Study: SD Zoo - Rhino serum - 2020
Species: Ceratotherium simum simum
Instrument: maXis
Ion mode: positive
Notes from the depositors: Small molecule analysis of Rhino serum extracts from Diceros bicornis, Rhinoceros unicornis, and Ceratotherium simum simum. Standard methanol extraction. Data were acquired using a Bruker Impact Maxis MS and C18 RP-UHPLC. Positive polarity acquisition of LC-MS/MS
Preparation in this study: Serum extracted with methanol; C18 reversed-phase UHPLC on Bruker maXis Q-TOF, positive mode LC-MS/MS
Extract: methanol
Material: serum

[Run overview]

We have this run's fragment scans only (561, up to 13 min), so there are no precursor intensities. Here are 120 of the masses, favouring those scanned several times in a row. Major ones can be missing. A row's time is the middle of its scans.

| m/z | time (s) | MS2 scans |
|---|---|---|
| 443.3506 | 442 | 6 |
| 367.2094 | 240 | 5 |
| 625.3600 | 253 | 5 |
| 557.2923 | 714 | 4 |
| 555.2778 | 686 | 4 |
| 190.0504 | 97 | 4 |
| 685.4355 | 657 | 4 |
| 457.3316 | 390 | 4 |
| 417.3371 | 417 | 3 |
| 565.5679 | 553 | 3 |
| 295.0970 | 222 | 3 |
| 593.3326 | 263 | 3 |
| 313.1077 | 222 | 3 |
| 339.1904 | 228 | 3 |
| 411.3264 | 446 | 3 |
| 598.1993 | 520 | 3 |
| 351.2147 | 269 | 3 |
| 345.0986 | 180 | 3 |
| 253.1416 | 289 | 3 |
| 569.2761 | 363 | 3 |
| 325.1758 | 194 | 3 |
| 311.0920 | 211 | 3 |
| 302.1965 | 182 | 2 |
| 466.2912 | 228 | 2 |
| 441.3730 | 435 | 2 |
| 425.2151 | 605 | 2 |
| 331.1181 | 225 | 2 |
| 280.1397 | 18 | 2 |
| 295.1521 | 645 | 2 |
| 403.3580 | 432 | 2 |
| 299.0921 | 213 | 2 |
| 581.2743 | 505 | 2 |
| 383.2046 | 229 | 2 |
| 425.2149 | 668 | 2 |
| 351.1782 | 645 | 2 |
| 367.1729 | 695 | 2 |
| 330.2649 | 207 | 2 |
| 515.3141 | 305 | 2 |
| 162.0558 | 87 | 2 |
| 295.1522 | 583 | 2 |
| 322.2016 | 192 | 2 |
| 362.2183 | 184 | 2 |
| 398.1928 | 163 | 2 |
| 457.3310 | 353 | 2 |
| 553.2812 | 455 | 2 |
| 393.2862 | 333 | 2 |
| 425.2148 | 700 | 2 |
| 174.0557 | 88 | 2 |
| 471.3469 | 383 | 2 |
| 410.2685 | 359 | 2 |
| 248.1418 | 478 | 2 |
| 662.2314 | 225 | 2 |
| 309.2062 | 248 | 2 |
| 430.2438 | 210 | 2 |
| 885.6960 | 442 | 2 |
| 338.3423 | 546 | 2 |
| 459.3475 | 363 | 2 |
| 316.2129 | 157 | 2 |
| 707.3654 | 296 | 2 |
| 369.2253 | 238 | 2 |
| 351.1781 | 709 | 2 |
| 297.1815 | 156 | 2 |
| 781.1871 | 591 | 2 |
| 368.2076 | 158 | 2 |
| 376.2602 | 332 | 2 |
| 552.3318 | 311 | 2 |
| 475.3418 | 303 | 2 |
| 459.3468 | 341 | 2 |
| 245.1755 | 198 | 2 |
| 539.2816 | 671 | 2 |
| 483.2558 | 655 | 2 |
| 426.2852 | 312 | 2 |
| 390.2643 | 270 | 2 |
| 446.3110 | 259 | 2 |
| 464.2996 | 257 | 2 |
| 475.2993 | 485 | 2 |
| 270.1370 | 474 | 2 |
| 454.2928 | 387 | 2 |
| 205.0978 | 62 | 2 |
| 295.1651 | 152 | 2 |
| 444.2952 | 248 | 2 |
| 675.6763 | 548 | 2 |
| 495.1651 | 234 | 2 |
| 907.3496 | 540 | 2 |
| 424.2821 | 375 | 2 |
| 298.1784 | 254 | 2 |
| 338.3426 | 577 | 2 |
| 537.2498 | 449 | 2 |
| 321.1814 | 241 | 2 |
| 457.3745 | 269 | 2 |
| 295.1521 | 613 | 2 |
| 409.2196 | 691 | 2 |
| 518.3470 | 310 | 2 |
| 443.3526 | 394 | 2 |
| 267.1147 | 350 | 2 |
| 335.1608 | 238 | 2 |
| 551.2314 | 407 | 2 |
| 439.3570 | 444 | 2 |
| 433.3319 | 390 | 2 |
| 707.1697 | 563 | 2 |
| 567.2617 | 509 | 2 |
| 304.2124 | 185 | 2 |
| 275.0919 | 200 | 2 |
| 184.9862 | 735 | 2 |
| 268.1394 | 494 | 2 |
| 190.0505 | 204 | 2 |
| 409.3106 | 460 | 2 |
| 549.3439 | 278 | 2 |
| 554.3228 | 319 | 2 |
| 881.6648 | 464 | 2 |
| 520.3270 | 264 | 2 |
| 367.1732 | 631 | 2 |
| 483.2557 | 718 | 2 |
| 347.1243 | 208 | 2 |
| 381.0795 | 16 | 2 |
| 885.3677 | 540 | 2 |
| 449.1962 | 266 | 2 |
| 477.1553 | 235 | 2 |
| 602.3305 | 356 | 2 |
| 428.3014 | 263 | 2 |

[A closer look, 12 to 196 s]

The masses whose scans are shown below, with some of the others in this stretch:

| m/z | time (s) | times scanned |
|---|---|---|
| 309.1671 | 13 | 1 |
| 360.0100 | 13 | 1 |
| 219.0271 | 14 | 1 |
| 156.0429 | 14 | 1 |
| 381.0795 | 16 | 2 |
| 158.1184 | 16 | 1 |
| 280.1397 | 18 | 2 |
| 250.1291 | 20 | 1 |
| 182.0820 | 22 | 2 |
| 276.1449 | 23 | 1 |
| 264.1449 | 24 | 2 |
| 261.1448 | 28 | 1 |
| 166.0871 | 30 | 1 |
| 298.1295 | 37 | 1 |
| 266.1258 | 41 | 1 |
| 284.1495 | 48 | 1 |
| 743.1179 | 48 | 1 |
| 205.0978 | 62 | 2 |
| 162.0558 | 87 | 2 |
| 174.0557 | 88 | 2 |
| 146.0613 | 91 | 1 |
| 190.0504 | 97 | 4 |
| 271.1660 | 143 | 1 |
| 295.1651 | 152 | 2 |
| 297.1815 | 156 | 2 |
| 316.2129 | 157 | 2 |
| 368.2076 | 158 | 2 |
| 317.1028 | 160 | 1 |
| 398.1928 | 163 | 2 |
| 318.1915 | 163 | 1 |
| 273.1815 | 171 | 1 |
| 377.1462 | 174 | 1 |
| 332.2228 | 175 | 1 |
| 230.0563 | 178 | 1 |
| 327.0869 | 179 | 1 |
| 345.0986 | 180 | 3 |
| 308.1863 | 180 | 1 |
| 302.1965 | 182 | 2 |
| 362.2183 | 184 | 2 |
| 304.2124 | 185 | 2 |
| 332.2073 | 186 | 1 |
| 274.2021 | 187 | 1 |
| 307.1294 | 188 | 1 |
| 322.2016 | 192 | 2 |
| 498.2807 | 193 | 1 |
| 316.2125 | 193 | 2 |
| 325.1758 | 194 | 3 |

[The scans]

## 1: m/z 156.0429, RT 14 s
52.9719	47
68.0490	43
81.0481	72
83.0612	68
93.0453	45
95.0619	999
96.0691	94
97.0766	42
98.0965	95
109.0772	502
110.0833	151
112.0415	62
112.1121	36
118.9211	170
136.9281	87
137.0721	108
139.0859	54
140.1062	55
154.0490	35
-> Formula: undetermined. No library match.

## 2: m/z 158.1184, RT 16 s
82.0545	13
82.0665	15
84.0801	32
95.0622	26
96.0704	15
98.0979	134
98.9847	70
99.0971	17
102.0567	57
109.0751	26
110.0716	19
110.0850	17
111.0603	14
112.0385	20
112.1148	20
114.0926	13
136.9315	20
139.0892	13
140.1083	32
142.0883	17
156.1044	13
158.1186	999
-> Ion formula probably C8H16NO2+. A better scan would help confirm this.

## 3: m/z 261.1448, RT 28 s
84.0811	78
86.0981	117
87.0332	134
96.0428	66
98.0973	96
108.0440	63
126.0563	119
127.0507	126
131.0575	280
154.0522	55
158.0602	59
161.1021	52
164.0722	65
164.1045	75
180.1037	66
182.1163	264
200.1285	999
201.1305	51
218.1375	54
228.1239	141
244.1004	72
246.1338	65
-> Ion formula probably C11H21N2O5+. (p = 0.86).
Peak formulas, by exact mass: 84.0811 C5H10N+; 98.0973 C6H12N+; 126.0563 C6H8NO2+; 127.0507 C5H7N2O2+; 158.0602 C10H8NO+; 164.0722 C9H10NO2+; 180.1037 C10H14NO2+; 200.1285 C10H18NO3+ (loss of CH3NO2)

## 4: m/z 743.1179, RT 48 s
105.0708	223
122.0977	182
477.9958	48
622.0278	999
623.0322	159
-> By mass alone: 122.0977 C8H12N+, 105.0708 C8H9+. Formula: undetermined. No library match.

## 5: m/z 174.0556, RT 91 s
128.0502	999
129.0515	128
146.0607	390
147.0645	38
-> Tentatively 2-quinolinecarboxylic acid, O=C(O)c1ccc2ccccc2n1 (C10H7NO2, [M+H]+). (p = 0.64).
Ranked candidates for C10H7NO2 [M+H]+: 2-quinolinecarboxylic acid, O=C(O)c1ccc2ccccc2n1 0.64; something else 0.36
Peak formulas, by exact mass: 128.0502 C9H6N+ (loss of CH2O2); 146.0607 C9H8NO+ (loss of CO)

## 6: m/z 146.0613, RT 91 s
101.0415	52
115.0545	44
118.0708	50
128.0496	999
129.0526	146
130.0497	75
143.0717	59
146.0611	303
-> Ion formula C9H8NO+; adduct and structure open. (p = 0.97). Likely class: Isoquinolines and derivatives. A better scan would help confirm this.
Peak formulas, by exact mass: 128.0496 C9H6N+ (loss of H2O); 146.0611 precursor

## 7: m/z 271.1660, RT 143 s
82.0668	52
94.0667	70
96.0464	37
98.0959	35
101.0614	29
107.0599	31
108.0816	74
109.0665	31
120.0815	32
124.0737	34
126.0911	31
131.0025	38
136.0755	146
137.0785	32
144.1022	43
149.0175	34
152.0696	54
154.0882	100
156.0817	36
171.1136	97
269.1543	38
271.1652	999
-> Ion formula probably C13H23N2O4+. A better scan would help confirm this. (p = 0.73).
Peak formulas, by exact mass: 94.0667 C6H8N+; 108.0816 C7H10N+; 109.0665 C7H9O+; 120.0815 C8H10N+; 136.0755 C8H10NO+; 144.1022 C7H14NO2+; 154.0882 C8H12NO2+; 156.0817 C11H10N+; 171.1136 C8H15N2O2+; 271.1652 precursor

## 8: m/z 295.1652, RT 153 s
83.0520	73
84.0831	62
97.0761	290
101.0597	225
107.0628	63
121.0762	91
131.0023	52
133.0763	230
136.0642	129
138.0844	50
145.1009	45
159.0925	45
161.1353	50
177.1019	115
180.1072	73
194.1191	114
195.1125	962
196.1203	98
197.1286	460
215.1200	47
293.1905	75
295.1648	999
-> By mass alone: 133.0763 C8H9N2+, 121.0762 C7H9N2+, 97.0761 C5H9N2+. Formula: undetermined. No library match.

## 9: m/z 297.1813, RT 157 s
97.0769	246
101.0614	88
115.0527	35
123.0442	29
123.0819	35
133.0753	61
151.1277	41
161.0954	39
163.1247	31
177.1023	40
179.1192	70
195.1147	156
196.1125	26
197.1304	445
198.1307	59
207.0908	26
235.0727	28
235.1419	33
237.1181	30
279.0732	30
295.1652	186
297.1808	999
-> Ion formula probably C15H25N2O4+. This ion alone may not settle the call. (p = 0.53).
Peak formulas, by exact mass: 97.0769 C5H9N2+; 123.0442 C7H7O2+; 123.0819 C8H11O+; 163.1247 C10H15N2+; 179.1192 C10H15N2O+; 195.1147 C10H15N2O2+; 196.1125 C14H14N+; 197.1304 C10H17N2O2+; 297.1808 precursor

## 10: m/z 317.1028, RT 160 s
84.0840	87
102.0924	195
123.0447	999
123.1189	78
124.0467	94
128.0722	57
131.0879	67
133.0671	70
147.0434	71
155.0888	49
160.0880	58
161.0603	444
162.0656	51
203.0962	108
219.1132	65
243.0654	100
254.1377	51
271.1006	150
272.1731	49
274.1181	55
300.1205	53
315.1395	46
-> Ion formula probably C17H17O6+. (p = 0.89).
Peak formulas, by exact mass: 123.0447 C7H7O2+; 161.0603 C10H9O2+; 243.0654 C14H11O4+ (loss of C3H6O2)

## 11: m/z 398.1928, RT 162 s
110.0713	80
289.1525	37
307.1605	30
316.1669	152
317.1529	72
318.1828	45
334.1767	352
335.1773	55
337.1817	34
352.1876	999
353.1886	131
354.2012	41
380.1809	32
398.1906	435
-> Ion formula probably C18H28N3O7+. (p = 0.64).
Peak formulas, by exact mass: 110.0713 C5H8N3+; 316.1669 C17H22N3O3+; 317.1529 C17H21N2O4+; 318.1828 C17H24N3O3+ (loss of CH4O4); 334.1767 C17H24N3O4+ (loss of CH2O2 + H2O); 352.1876 C17H26N3O5+ (loss of CH2O2); 398.1906 precursor

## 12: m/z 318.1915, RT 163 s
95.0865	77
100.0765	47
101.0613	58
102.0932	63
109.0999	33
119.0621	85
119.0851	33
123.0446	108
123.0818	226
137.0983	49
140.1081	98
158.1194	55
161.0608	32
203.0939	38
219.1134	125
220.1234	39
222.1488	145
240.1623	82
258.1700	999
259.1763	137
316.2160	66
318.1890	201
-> By mass alone: 158.1194 C8H16NO2+, 140.1081 C8H14NO+, 123.0818 C8H11O+, 95.0865 C7H11+. Formula: undetermined. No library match.

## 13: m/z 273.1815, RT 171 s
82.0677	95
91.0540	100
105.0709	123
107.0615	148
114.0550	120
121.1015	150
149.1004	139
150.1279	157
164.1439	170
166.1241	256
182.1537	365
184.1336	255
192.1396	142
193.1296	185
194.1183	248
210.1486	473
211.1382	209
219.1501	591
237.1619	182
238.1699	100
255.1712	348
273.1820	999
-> Ion formula probably C13H25N2O4+. (p = 0.74).
Peak formulas, by exact mass: 91.0540 C7H7+; 105.0709 C8H9+; 107.0615 C6H7N2+; 114.0550 C5H8NO2+; 121.1015 C9H13+; 150.1279 C10H16N+; 164.1439 C11H18N+; 166.1241 C10H16NO+; 184.1336 C10H18NO2+ (loss of C3H7NO2); 192.1396 C12H18NO+; 194.1183 C11H16NO2+; 219.1501 C13H19N2O+ (loss of 3 H2O); 237.1619 C13H21N2O2+ (loss of 2 H2O); 238.1699 C13H22N2O2+•; 255.1712 C13H23N2O3+ (loss of H2O); 273.1820 precursor

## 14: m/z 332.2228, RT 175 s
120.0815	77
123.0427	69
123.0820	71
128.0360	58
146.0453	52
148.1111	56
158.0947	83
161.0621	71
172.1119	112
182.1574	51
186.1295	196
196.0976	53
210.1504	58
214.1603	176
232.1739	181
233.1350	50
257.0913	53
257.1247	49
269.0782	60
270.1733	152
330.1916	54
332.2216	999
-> By mass alone: 123.0820 C8H11O+, 120.0815 C8H10N+. Formula: undetermined. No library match.

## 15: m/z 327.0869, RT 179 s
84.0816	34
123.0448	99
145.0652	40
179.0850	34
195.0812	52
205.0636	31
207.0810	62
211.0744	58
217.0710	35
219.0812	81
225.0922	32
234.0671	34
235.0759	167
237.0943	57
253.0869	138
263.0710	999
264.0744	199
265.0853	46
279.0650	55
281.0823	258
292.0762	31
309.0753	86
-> C18H15O6+; most likely C18H14O6 as [M+H]+. No structure assigned. (p = 0.84).
Peak formulas, by exact mass: 123.0448 C7H7O2+; 145.0652 C10H9O+; 195.0812 C14H11O+; 207.0810 C15H11O+; 219.0812 C16H11O+; 235.0759 C16H11O2+ (loss of C2H4O4); 253.0869 C16H13O3+ (loss of C2H2O3); 263.0710 C17H11O3+ (loss of CH2O2 + H2O); 281.0823 C17H13O4+ (loss of CH2O2)

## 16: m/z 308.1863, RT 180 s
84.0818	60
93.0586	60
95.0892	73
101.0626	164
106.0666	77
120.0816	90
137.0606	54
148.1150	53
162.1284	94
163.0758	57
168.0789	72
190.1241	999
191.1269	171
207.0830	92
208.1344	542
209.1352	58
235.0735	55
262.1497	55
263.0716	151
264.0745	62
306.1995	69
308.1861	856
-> C17H26NO4+; most likely C17H25NO4 as [M+H]+. No structure assigned. (p = 0.82).
Peak formulas, by exact mass: 84.0818 C5H10N+; 106.0666 C7H8N+; 120.0816 C8H10N+; 137.0606 C8H9O2+; 162.1284 C11H16N+; 163.0758 C10H11O2+; 190.1241 C12H16NO+; 208.1344 C12H18NO2+; 308.1861 precursor

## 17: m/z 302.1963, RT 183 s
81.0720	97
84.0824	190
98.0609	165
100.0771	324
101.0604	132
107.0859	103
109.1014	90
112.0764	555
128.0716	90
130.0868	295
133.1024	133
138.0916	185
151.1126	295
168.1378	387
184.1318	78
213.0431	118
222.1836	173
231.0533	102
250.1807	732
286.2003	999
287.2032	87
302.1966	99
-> Ion formula probably C15H28NO5+.

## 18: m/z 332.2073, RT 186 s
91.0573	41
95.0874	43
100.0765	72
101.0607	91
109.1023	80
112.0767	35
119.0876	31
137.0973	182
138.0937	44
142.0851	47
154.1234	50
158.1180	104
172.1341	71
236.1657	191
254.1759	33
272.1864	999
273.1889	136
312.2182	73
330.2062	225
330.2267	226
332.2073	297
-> Ion formula probably C16H30NO6+. This ion alone may not settle the call. (p = 0.82).
Peak formulas, by exact mass: 100.0765 C5H10NO+; 101.0607 C5H9O2+; 109.1023 C8H13+; 137.0973 C9H13O+; 154.1234 C9H16NO+; 158.1180 C8H16NO2+; 172.1341 C9H18NO2+; 236.1657 C14H22NO2+; 272.1864 C14H26NO4+ (loss of C2H4O2); 332.2073 precursor

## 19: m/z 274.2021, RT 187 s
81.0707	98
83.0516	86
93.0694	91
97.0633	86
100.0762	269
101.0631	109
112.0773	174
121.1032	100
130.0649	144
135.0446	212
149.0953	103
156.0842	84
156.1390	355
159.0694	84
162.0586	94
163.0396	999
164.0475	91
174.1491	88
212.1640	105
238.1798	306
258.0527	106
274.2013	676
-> C14H28NO4+; most likely C14H27NO4 as [M+H]+. No structure assigned.

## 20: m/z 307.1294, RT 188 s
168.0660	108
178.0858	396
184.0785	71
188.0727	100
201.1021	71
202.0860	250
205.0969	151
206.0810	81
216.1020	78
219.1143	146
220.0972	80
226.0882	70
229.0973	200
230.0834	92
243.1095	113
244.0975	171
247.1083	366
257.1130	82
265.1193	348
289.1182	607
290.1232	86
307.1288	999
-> Ion formula C15H19N2O5+; adduct and structure open. (p = 0.98).
Peak formulas, by exact mass: 168.0660 C8H10NO3+; 188.0727 C11H10NO2+; 216.1020 C13H14NO2+ (loss of C2H5NO3); 219.1143 C12H15N2O2+ (loss of C3H4O3); 220.0972 C12H14NO3+ (loss of C3H5NO2); 226.0882 C14H12NO2+; 229.0973 C13H13N2O2+ (loss of C2H6O3); 230.0834 C13H12NO3+ (loss of C2H7NO2); 244.0975 C14H14NO3+ (loss of CH5NO2); 247.1083 C13H15N2O3+ (loss of C2H4O2); 265.1193 C13H17N2O4+ (loss of C2H2O); 307.1288 precursor

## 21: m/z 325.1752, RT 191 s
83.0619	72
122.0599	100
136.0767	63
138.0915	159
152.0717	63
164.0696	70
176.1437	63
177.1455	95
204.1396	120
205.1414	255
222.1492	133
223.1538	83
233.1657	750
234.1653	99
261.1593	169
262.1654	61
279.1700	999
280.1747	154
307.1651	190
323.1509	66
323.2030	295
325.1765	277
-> Losses from the precursor: H2O to 307.1651, CH2O2 to 279.1700, CH2O2 + H2O to 261.1593. By mass alone: 152.0717 C8H10NO2+, 136.0767 C8H10NO+. Formula: undetermined. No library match.

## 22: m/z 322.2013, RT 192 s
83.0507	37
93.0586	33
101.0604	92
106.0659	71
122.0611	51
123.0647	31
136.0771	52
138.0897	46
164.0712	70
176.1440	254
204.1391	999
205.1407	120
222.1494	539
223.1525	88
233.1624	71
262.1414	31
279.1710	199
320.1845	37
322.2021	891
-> Ion formula probably C18H28NO4+. (p = 0.66).
Ranked candidates for C18H27NO4 [M+H]+: CCCCCCC1=CC(=NOC(=O)CCCOC)C(C)=CC1=O 0.12; something else 0.88
Peak formulas, by exact mass: 101.0604 C5H9O2+; 106.0659 C7H8N+; 122.0611 C7H8NO+; 136.0771 C8H10NO+; 164.0712 C9H10NO2+; 176.1440 C12H18N+; 204.1391 C13H18NO+; 222.1494 C13H20NO2+; 322.2021 precursor

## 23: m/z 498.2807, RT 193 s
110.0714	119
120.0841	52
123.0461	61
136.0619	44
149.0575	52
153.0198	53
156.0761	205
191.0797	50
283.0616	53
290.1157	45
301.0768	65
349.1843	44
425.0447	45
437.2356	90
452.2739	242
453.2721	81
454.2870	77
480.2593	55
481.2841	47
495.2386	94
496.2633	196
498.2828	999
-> By mass alone: 110.0714 C5H8N3+. Formula: undetermined. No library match.

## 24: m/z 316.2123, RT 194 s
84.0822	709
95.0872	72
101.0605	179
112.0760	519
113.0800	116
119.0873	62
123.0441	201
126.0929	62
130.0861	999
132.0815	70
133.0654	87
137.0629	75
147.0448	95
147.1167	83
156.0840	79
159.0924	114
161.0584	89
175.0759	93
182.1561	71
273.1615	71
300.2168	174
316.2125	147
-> Ion formula probably C16H30NO5+. (p = 0.51).
Peak formulas, by exact mass: 84.0822 C5H10N+; 101.0605 C5H9O2+; 112.0760 C6H10NO+; 123.0441 C7H7O2+; 126.0929 C7H12NO+; 130.0861 C6H12NO2+; 132.0815 C9H10N+; 133.0654 C9H9O+; 147.0448 C9H7O2+; 182.1561 C11H20NO+; 316.2125 precursor

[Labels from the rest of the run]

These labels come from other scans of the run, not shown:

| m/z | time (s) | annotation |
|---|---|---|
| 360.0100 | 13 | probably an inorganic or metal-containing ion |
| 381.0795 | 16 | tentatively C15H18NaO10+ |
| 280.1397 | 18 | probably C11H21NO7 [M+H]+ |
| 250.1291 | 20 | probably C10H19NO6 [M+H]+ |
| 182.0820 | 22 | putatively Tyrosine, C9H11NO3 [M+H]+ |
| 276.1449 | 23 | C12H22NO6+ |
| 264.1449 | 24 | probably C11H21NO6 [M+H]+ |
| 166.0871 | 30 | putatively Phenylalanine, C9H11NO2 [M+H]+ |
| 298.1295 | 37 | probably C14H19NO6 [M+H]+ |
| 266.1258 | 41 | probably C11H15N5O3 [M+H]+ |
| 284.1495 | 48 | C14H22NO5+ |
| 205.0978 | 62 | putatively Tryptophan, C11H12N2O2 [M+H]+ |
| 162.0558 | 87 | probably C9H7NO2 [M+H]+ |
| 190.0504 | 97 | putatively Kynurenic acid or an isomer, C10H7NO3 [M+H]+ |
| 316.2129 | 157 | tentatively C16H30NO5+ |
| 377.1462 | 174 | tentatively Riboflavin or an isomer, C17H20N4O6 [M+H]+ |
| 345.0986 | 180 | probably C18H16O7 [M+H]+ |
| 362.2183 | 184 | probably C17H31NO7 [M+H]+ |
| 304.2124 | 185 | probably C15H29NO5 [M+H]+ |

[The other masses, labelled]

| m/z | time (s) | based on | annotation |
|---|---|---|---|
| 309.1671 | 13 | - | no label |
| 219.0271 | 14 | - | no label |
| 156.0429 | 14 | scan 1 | no label |
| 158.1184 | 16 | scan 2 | tentatively C8H16NO2+ |
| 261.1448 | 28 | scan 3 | tentatively C11H21N2O5+ |
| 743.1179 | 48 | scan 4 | no label |
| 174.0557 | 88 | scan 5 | tentatively 2-quinolinecarboxylic acid, C10H7NO2 [M+H]+ |
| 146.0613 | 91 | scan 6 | probably C9H8NO+ |
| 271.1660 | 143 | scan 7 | tentatively C13H23N2O4+ |
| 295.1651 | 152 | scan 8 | no label |
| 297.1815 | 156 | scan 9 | tentatively C15H25N2O4+ |
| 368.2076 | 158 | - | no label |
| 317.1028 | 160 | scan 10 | tentatively C17H17O6+ |
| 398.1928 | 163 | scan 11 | tentatively C18H28N3O7+ |
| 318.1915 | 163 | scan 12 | no label |
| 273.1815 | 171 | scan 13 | tentatively C13H25N2O4+ |
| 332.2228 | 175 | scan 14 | no label |
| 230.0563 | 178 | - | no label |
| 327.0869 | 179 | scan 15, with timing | probably [M+H-H2O]+ of the molecule that gives 345.0986 (C18H16O7) |
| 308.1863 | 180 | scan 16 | probably C17H25NO4 [M+H]+ |
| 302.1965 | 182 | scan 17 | tentatively C15H28NO5+ |
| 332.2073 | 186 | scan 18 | tentatively C16H30NO6+ |
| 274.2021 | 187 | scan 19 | probably C14H27NO4 [M+H]+ |
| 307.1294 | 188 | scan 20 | C15H19N2O5+ |
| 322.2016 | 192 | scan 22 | tentatively C18H28NO4+ |
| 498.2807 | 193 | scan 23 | no label |
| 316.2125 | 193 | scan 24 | tentatively C16H30NO5+ |
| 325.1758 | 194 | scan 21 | no label |

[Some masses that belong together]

- At 180 s, 2 masses probably come from one molecule, C18H16O7: 345.0986 [M+H]+ and 327.0869 [M+H-H2O]+.